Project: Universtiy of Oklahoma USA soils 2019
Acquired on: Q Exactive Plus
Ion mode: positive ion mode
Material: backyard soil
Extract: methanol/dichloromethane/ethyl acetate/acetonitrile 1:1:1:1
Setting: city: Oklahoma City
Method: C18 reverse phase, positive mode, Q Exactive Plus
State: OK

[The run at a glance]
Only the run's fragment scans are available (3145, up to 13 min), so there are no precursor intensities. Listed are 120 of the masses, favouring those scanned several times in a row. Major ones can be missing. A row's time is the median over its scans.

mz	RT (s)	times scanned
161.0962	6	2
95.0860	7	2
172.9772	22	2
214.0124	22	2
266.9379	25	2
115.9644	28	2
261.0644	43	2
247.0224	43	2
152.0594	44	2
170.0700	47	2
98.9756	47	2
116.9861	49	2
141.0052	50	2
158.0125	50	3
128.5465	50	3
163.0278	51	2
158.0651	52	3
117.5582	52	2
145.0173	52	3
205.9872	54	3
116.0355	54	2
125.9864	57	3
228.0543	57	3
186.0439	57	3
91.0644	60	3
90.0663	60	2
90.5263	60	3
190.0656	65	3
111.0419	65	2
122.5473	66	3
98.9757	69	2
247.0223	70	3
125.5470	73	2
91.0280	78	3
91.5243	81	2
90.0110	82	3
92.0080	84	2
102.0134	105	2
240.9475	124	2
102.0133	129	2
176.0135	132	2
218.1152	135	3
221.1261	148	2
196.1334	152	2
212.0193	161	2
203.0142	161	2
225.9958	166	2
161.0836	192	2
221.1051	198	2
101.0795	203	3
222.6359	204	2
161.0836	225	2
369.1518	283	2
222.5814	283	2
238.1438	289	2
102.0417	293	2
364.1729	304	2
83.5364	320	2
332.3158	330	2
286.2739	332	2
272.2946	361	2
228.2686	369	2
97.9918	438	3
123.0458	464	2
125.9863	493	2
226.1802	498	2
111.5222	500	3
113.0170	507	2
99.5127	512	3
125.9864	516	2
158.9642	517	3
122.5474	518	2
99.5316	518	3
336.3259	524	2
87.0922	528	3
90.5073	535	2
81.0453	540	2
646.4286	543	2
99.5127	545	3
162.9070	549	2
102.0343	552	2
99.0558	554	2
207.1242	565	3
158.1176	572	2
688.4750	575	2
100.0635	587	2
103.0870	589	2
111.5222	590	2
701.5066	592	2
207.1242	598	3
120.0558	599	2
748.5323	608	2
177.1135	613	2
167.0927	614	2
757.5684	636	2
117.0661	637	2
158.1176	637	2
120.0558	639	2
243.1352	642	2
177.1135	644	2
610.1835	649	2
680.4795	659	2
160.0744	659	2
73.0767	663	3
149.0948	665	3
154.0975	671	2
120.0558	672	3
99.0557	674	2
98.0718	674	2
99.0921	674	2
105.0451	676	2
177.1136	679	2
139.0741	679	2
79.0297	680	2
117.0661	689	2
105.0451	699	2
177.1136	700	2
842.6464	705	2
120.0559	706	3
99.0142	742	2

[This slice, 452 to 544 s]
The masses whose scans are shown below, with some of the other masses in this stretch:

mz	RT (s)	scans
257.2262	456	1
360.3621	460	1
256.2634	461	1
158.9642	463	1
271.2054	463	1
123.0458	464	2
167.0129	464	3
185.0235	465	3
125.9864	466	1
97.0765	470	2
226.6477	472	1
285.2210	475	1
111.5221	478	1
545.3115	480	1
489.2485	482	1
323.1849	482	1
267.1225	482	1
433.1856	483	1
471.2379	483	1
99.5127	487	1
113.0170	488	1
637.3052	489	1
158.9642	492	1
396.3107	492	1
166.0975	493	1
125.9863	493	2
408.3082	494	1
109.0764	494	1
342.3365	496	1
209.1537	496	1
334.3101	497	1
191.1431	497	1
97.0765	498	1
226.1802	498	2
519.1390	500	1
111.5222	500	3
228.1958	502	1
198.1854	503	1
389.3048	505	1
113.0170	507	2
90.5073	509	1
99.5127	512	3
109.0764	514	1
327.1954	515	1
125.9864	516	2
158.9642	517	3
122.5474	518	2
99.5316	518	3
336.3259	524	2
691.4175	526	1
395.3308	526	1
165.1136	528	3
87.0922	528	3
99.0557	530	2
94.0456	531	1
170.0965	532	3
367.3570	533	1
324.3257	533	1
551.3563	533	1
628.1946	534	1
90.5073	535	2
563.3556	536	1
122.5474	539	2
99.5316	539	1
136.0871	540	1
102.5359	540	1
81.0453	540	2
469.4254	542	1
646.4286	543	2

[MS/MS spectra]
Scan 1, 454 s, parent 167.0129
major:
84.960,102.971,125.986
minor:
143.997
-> Probably not a sample metabolite as such: calcium adduct ion, CaC5H7N2O2+. (p = 0.89)

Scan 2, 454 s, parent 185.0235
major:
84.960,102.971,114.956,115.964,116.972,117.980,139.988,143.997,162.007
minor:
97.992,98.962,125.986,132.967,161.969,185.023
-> Likely inorganic or metal-containing ion. (p = 0.80)

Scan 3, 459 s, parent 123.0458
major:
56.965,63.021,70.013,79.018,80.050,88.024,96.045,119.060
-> Fragments with one fitting formula: 79.018 C5H3O+. Formula: undetermined. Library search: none.

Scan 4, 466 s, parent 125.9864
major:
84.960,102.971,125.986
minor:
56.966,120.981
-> Probably not a sample metabolite as such: calcium adduct ion, CaC3H4NO2+. (p = 0.65)

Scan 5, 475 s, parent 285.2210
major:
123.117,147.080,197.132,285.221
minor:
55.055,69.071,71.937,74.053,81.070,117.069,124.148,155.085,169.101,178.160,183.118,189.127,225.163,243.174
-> Ion C20H29O+, likely [M+H]+ of C20H28O; structure open. (p = 0.75). Class: Prenol lipids.
Chance of each structure for C20H28O [M+H]+: 7-Dehydroabietanone, CC(C)c1ccc2c(c1)C(=O)CC1C(C)(C)CCCC21C, p=39% | something else, p=61%
Annotated peaks: 55.055 = C4H7+ | 69.071 = C5H9+ | 81.070 = C6H9+ | 123.117 = C9H15+ | 147.080 = C10H11O+ | 155.085 = C12H11+ | 169.101 = C13H13+ | 183.118 = C14H15+ | 189.127 = C13H17O+ (loss of C7H12) | 197.132 = C15H17+ (loss of C5H12O) | 225.163 = C17H21+ (loss of C3H8O) | 243.174 = C17H23O+ (loss of C3H6) | 285.221 = precursor

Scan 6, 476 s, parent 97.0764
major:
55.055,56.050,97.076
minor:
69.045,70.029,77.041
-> Composition C5H9N2+; not identified further. (p = 0.93).
Annotated peaks: 55.055 = C4H7+ (loss of CH2N2) | 56.050 = C3H6N+ (loss of C2H3N) | 69.045 = C3H5N2+ (loss of C2H4) | 97.076 = precursor

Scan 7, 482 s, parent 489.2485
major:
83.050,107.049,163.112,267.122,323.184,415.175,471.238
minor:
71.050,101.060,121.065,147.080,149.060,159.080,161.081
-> Ion C27H37O8+, likely [M+H]+ of C27H36O8; structure open. (p = 0.96).
Chance of each structure for C27H36O8 [M+H]+: CC(C)(C)c1cc(CCC(=O)OCC(CO)(CO)COC(=O)CCc2ccc(O)cc2)ccc1O (in silico), p=19% | something else, p=81%
Annotated peaks: 71.050 = C4H7O+ | 83.050 = C5H7O+ | 101.060 = C5H9O2+ | 107.049 = C7H7O+ | 147.080 = C10H11O+ | 149.060 = C9H9O2+ | 159.080 = C11H11O+ | 163.112 = C11H15O+ | 267.122 = C14H19O5+ | 323.184 = C18H27O5+ | 415.175 = C23H27O7+ (loss of C4H10O) | 471.238 = C27H35O7+ (loss of H2O)

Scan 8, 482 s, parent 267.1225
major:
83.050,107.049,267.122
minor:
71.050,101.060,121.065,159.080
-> Composition C14H19O5+; not identified further. (p = 0.99).
Annotated peaks: 71.050 = C4H7O+ | 83.050 = C5H7O+ | 101.060 = C5H9O2+ | 107.049 = C7H7O+ | 267.122 = precursor

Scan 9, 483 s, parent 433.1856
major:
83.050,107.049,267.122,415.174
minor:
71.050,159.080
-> Composition C23H29O8+; not identified further. (p = 0.99).
Annotated peaks: 71.050 = C4H7O+ | 83.050 = C5H7O+ | 107.049 = C7H7O+ | 159.080 = C11H11O+ | 267.122 = C14H19O5+ | 415.174 = C23H27O7+ (loss of H2O)

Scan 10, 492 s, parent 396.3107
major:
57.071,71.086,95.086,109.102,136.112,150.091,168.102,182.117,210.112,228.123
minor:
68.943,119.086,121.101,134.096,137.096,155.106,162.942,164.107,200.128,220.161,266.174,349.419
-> Composition C23H42NO4+; not identified further. (p = 0.97). Class: Fatty Acyls.
Annotated peaks: 57.071 = C4H9+ | 71.086 = C5H11+ | 95.086 = C7H11+ | 109.102 = C8H13+ | 119.086 = C9H11+ | 121.101 = C9H13+ | 134.096 = C9H12N+ | 136.112 = C9H14N+ | 137.096 = C9H13O+ | 150.091 = C9H12NO+ | 155.106 = C9H15O2+ | 164.107 = C10H14NO+ | 168.102 = C9H14NO2+ | 182.117 = C10H16NO2+ | 200.128 = C10H18NO3+ | 210.112 = C11H16NO3+ | 228.123 = C11H18NO4+ | 266.174 = C15H24NO3+

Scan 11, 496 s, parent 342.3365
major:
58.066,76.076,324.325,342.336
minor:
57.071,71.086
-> Ion C21H44NO2+, likely [M+H]+ of C21H43NO2; structure open. (p = 0.99). Class: Fatty Acyls.
Chance of each structure for C21H43NO2 [M+H]+: N-(2-hydroxypropyl)octadecanamide, CCCCCCCCCCCCCCCCCC(=O)NCC(C)O, p=48% | something else, p=52%
Annotated peaks: 57.071 = C4H9+ | 58.066 = C3H8N+ | 71.086 = C5H11+ | 76.076 = C3H10NO+ | 324.325 = C21H42NO+ (loss of H2O) | 342.336 = precursor

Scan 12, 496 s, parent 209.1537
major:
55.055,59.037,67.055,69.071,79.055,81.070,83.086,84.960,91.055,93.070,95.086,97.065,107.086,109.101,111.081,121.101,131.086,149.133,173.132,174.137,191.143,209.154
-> Composition C13H21O2+; not identified further. (p = 1.00).
Annotated peaks: 55.055 = C4H7+ | 67.055 = C5H7+ | 69.071 = C5H9+ | 79.055 = C6H7+ | 81.070 = C6H9+ | 83.086 = C6H11+ | 91.055 = C7H7+ | 93.070 = C7H9+ | 95.086 = C7H11+ | 97.065 = C6H9O+ | 107.086 = C8H11+ | 109.101 = C8H13+ | 111.081 = C7H11O+ (loss of C6H10O) | 121.101 = C9H13+ (loss of C4H8O2) | 131.086 = C10H11+ | 149.133 = C11H17+ (loss of C2H4O2) | 173.132 = C13H17+ (loss of 2 H2O) | 191.143 = C13H19O+ (loss of H2O) | 209.154 = precursor

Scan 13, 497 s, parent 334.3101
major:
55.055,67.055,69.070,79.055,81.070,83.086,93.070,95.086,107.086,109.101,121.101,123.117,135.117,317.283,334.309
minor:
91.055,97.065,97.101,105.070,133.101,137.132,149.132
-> Composition C22H40NO+; not identified further. (p = 1.00). Class: Fatty Acyls.
Annotated peaks: 55.055 = C4H7+ | 67.055 = C5H7+ | 69.070 = C5H9+ | 79.055 = C6H7+ | 81.070 = C6H9+ | 83.086 = C6H11+ | 91.055 = C7H7+ | 93.070 = C7H9+ | 95.086 = C7H11+ | 97.065 = C6H9O+ | 97.101 = C7H13+ | 105.070 = C8H9+ | 107.086 = C8H11+ | 109.101 = C8H13+ | 121.101 = C9H13+ | 123.117 = C9H15+ | 133.101 = C10H13+ | 135.117 = C10H15+ | 137.132 = C10H17+ | 149.132 = C11H17+ | 317.283 = C22H37O+ (loss of NH3) | 334.309 = precursor

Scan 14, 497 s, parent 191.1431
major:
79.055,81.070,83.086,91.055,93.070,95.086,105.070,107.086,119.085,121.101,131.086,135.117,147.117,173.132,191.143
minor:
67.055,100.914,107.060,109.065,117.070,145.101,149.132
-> Composition C13H19O+; not identified further. (p = 1.00).
Annotated peaks: 67.055 = C5H7+ | 79.055 = C6H7+ | 81.070 = C6H9+ | 83.086 = C6H11+ | 91.055 = C7H7+ | 93.070 = C7H9+ (loss of C6H10O) | 95.086 = C7H11+ (loss of C6H8O) | 105.070 = C8H9+ (loss of C5H10O) | 107.086 = C8H11+ (loss of C5H8O) | 109.065 = C7H9O+ (loss of C6H10) | 117.070 = C9H9+ (loss of C4H10O) | 119.085 = C9H11+ (loss of C4H8O) | 121.101 = C9H13+ (loss of C4H6O) | 131.086 = C10H11+ (loss of C3H8O) | 135.117 = C10H15+ (loss of C3H4O) | 145.101 = C11H13+ (loss of C2H6O) | 147.117 = C11H15+ (loss of C2H4O) | 149.132 = C11H17+ (loss of C2H2O) | 173.132 = C13H17+ (loss of H2O) | 191.143 = precursor

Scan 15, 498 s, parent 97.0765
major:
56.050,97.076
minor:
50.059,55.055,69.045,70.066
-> Composition C5H9N2+; not identified further. (p = 1.00).
Annotated peaks: 55.055 = C4H7+ (loss of CH2N2) | 56.050 = C3H6N+ (loss of C2H3N) | 69.045 = C3H5N2+ (loss of C2H4) | 70.066 = C4H8N+ (loss of HCN) | 97.076 = precursor

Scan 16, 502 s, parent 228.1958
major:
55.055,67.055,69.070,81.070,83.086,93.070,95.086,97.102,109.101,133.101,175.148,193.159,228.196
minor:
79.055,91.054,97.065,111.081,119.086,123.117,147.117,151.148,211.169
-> Composition C13H26NO2+; not identified further. (p = 1.00).
Annotated peaks: 55.055 = C4H7+ | 67.055 = C5H7+ | 69.070 = C5H9+ | 79.055 = C6H7+ | 81.070 = C6H9+ | 83.086 = C6H11+ | 91.054 = C7H7+ | 93.070 = C7H9+ | 95.086 = C7H11+ | 97.065 = C6H9O+ | 97.102 = C7H13+ | 109.101 = C8H13+ | 111.081 = C7H11O+ | 119.086 = C9H11+ | 123.117 = C9H15+ | 133.101 = C10H13+ | 147.117 = C11H15+ | 151.148 = C11H19+ (loss of C2H7NO2) | 175.148 = C13H19+ (loss of 2 H2O + NH3) | 193.159 = C13H21O+ (loss of H2O + NH3) | 211.169 = C13H23O2+ (loss of NH3) | 228.196 = precursor

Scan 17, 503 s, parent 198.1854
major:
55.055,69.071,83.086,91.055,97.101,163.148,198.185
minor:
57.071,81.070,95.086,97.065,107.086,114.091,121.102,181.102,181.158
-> Composition C12H24NO+; not identified further. (p = 1.00).
Chance of each structure for C12H25NO2 [M+H-H2O]+: 3-hydroxydodecanamide, CCCCCCCCCC(O)CC(N)=O, p=7% | CCCCCCC(O)CCCCC(N)=O (in silico), p=3% | something else, p=90%
Annotated peaks: 55.055 = C4H7+ | 57.071 = C4H9+ | 69.071 = C5H9+ | 81.070 = C6H9+ | 83.086 = C6H11+ | 91.055 = C7H7+ | 95.086 = C7H11+ | 97.065 = C6H9O+ | 97.101 = C7H13+ | 107.086 = C8H11+ | 163.148 = C12H19+ (loss of H2O + NH3) | 181.158 = C12H21O+ (loss of NH3) | 198.185 = precursor

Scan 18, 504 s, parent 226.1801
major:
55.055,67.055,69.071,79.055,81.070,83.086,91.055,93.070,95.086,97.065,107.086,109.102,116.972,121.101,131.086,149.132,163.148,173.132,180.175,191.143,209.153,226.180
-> Composition C13H24NO2+; not identified further. (p = 1.00).
Annotated peaks: 55.055 = C4H7+ | 67.055 = C5H7+ | 69.071 = C5H9+ | 79.055 = C6H7+ | 81.070 = C6H9+ | 83.086 = C6H11+ | 91.055 = C7H7+ | 93.070 = C7H9+ | 95.086 = C7H11+ | 97.065 = C6H9O+ | 107.086 = C8H11+ | 109.102 = C8H13+ | 121.101 = C9H13+ | 131.086 = C10H11+ | 149.132 = C11H17+ (loss of C2H7NO2) | 163.148 = C12H19+ (loss of CH5NO2) | 173.132 = C13H17+ (loss of 2 H2O + NH3) | 180.175 = C12H22N+ (loss of CH2O2) | 191.143 = C13H19O+ (loss of H2O + NH3) | 209.153 = C13H21O2+ (loss of NH3) | 226.180 = precursor

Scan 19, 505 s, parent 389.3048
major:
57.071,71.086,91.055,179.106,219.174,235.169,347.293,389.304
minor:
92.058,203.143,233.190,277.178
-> Composition C25H41O3+; not identified further. (p = 0.98).
Annotated peaks: 57.071 = C4H9+ | 71.086 = C5H11+ | 91.055 = C7H7+ | 179.106 = C11H15O2+ | 203.143 = C14H19O+ | 219.174 = C15H23O+ | 233.190 = C16H25O+ | 235.169 = C15H23O2+ | 277.178 = C17H25O3+ | 389.304 = precursor

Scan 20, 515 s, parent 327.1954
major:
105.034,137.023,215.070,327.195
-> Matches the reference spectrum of Octabenzone. Formula C21H26O3, ion [M+H]+, structure CCCCCCCCOc1ccc(C(=O)c2ccccc2)c(O)c1.
Annotated peaks: 105.034 = C7H5O+ benzoyl | 137.023 = C7H5O3+ | 215.070 = C13H11O3+ | 327.195 = precursor

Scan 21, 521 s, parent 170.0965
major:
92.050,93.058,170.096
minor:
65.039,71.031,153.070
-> Composition C12H12N+; not identified further. (p = 1.00). Class: Benzene and substituted derivatives.
Annotated peaks: 65.039 = C5H5+ | 92.050 = C6H6N+ (loss of C6H6) | 93.058 = C6H7N+• | 153.070 = C12H9+ (loss of NH3) | 170.096 = precursor

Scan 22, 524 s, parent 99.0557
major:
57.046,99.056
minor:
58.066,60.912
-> Ion C4H7N2O+, likely [M+H]+ of C4H6N2O; structure open. (p = 0.92).
Chance of each structure for C4H6N2O [M+H]+: N-(2-aminoethynyl)acetamide, CC(=O)NC#CN, p=8% | 7-oxa-2,4-diazabicyclo[4.1.0]hept-3-ene, C1=NCC2OC2N1, p=6% | something else, p=86%
Annotated peaks: 57.046 = C2H5N2+ (loss of C2H2O) | 99.056 = precursor

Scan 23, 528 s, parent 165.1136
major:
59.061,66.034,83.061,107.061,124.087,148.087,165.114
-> Composition C8H13N4+; not identified further. (p = 1.00).
Annotated peaks: 59.061 = C2H7N2+ | 66.034 = C4H4N+ (loss of C4H9N3) | 83.061 = C4H7N2+ (loss of C4H6N2) | 107.061 = C6H7N2+ (loss of C2H6N2) | 124.087 = C6H10N3+ (loss of C2H3N) | 148.087 = C8H10N3+ (loss of NH3) | 165.114 = precursor

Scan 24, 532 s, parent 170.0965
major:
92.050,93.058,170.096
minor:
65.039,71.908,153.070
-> Composition C12H12N+; not identified further. (p = 1.00). Class: Benzene and substituted derivatives.
Annotated peaks: 65.039 = C5H5+ | 92.050 = C6H6N+ (loss of C6H6) | 93.058 = C6H7N+• | 153.070 = C12H9+ (loss of NH3) | 170.096 = precursor

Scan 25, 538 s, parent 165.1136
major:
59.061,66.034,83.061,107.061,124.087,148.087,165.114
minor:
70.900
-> Composition C8H13N4+; not identified further. (p = 1.00).
Annotated peaks: 59.061 = C2H7N2+ | 66.034 = C4H4N+ (loss of C4H9N3) | 83.061 = C4H7N2+ (loss of C4H6N2) | 107.061 = C6H7N2+ (loss of C2H6N2) | 124.087 = C6H10N3+ (loss of C2H3N) | 148.087 = C8H10N3+ (loss of NH3) | 165.114 = precursor

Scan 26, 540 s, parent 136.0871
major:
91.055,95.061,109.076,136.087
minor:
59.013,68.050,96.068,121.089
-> Composition C7H10N3+; not identified further. (p = 1.00).
Annotated peaks: 68.050 = C4H6N+ (loss of C3H4N2) | 95.061 = C5H7N2+ (loss of C2H3N) | 109.076 = C6H9N2+ (loss of HCN) | 136.087 = precursor

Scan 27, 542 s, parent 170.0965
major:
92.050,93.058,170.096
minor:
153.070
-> Composition C12H12N+; not identified further. (p = 1.00).
Annotated peaks: 92.050 = C6H6N+ (loss of C6H6) | 93.058 = C6H7N+• | 170.096 = precursor

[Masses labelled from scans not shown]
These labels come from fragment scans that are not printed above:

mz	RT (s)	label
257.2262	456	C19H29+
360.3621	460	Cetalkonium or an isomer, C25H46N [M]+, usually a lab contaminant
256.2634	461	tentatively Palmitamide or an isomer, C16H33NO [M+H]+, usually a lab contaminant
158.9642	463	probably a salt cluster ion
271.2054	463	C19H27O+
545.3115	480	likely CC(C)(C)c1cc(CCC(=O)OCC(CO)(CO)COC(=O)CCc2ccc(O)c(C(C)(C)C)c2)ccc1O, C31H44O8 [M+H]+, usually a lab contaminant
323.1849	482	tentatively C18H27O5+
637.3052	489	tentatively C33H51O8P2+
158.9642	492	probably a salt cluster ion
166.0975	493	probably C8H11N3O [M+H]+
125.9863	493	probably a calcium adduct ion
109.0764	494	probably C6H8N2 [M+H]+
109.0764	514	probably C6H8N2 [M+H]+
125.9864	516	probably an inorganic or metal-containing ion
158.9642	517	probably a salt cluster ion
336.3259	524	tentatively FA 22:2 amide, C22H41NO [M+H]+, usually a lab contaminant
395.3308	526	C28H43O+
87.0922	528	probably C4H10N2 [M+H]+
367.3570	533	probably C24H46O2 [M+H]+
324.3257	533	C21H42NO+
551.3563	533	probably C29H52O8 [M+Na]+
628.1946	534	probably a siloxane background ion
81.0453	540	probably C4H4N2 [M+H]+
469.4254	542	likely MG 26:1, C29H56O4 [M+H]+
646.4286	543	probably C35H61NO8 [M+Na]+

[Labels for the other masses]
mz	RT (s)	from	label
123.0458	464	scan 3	unknown
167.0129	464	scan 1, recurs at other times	probably a calcium adduct ion (perhaps background, or a peak's tail)
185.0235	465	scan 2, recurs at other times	probably an inorganic or metal-containing ion (perhaps background, or a peak's tail)
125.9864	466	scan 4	probably a calcium adduct ion
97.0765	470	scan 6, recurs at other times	C5H9N2+ (perhaps background, or a peak's tail)
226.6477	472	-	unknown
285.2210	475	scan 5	probably C20H28O [M+H]+
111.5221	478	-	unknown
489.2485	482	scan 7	probably C27H36O8 [M+H]+
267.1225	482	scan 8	C14H19O5+
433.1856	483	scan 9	C23H29O8+
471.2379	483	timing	probably [M+H-H2O]+ of the molecule that gives 489.2485 (C27H36O8)
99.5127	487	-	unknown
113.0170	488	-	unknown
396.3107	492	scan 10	C23H42NO4+
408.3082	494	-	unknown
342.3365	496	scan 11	probably C21H43NO2 [M+H]+
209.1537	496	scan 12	C13H21O2+
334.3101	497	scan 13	C22H40NO+
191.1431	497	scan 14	C13H19O+
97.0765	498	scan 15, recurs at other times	C5H9N2+ (perhaps background, or a peak's tail)
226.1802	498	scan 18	C13H24NO2+
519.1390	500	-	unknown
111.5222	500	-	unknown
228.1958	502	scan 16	C13H26NO2+
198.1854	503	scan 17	C12H24NO+
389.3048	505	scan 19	C25H41O3+
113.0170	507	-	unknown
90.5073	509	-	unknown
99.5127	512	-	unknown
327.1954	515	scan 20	putatively Octabenzone, C21H26O3 [M+H]+, usually a lab contaminant
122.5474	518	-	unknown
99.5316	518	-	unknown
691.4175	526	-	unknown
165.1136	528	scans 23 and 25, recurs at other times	C8H13N4+ (perhaps background, or a peak's tail)
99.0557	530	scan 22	probably C4H6N2O [M+H]+
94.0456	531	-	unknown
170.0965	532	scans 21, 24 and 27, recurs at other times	C12H12N+ (perhaps background, or a peak's tail)
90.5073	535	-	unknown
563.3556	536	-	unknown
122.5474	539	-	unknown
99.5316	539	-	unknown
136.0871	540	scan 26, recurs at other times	C7H10N3+ (perhaps background, or a peak's tail)
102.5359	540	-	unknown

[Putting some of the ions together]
- At 482 s, 2 masses probably come from one molecule, C27H36O8: 489.2485 [M+H]+ and 471.2379 [M+H-H2O]+.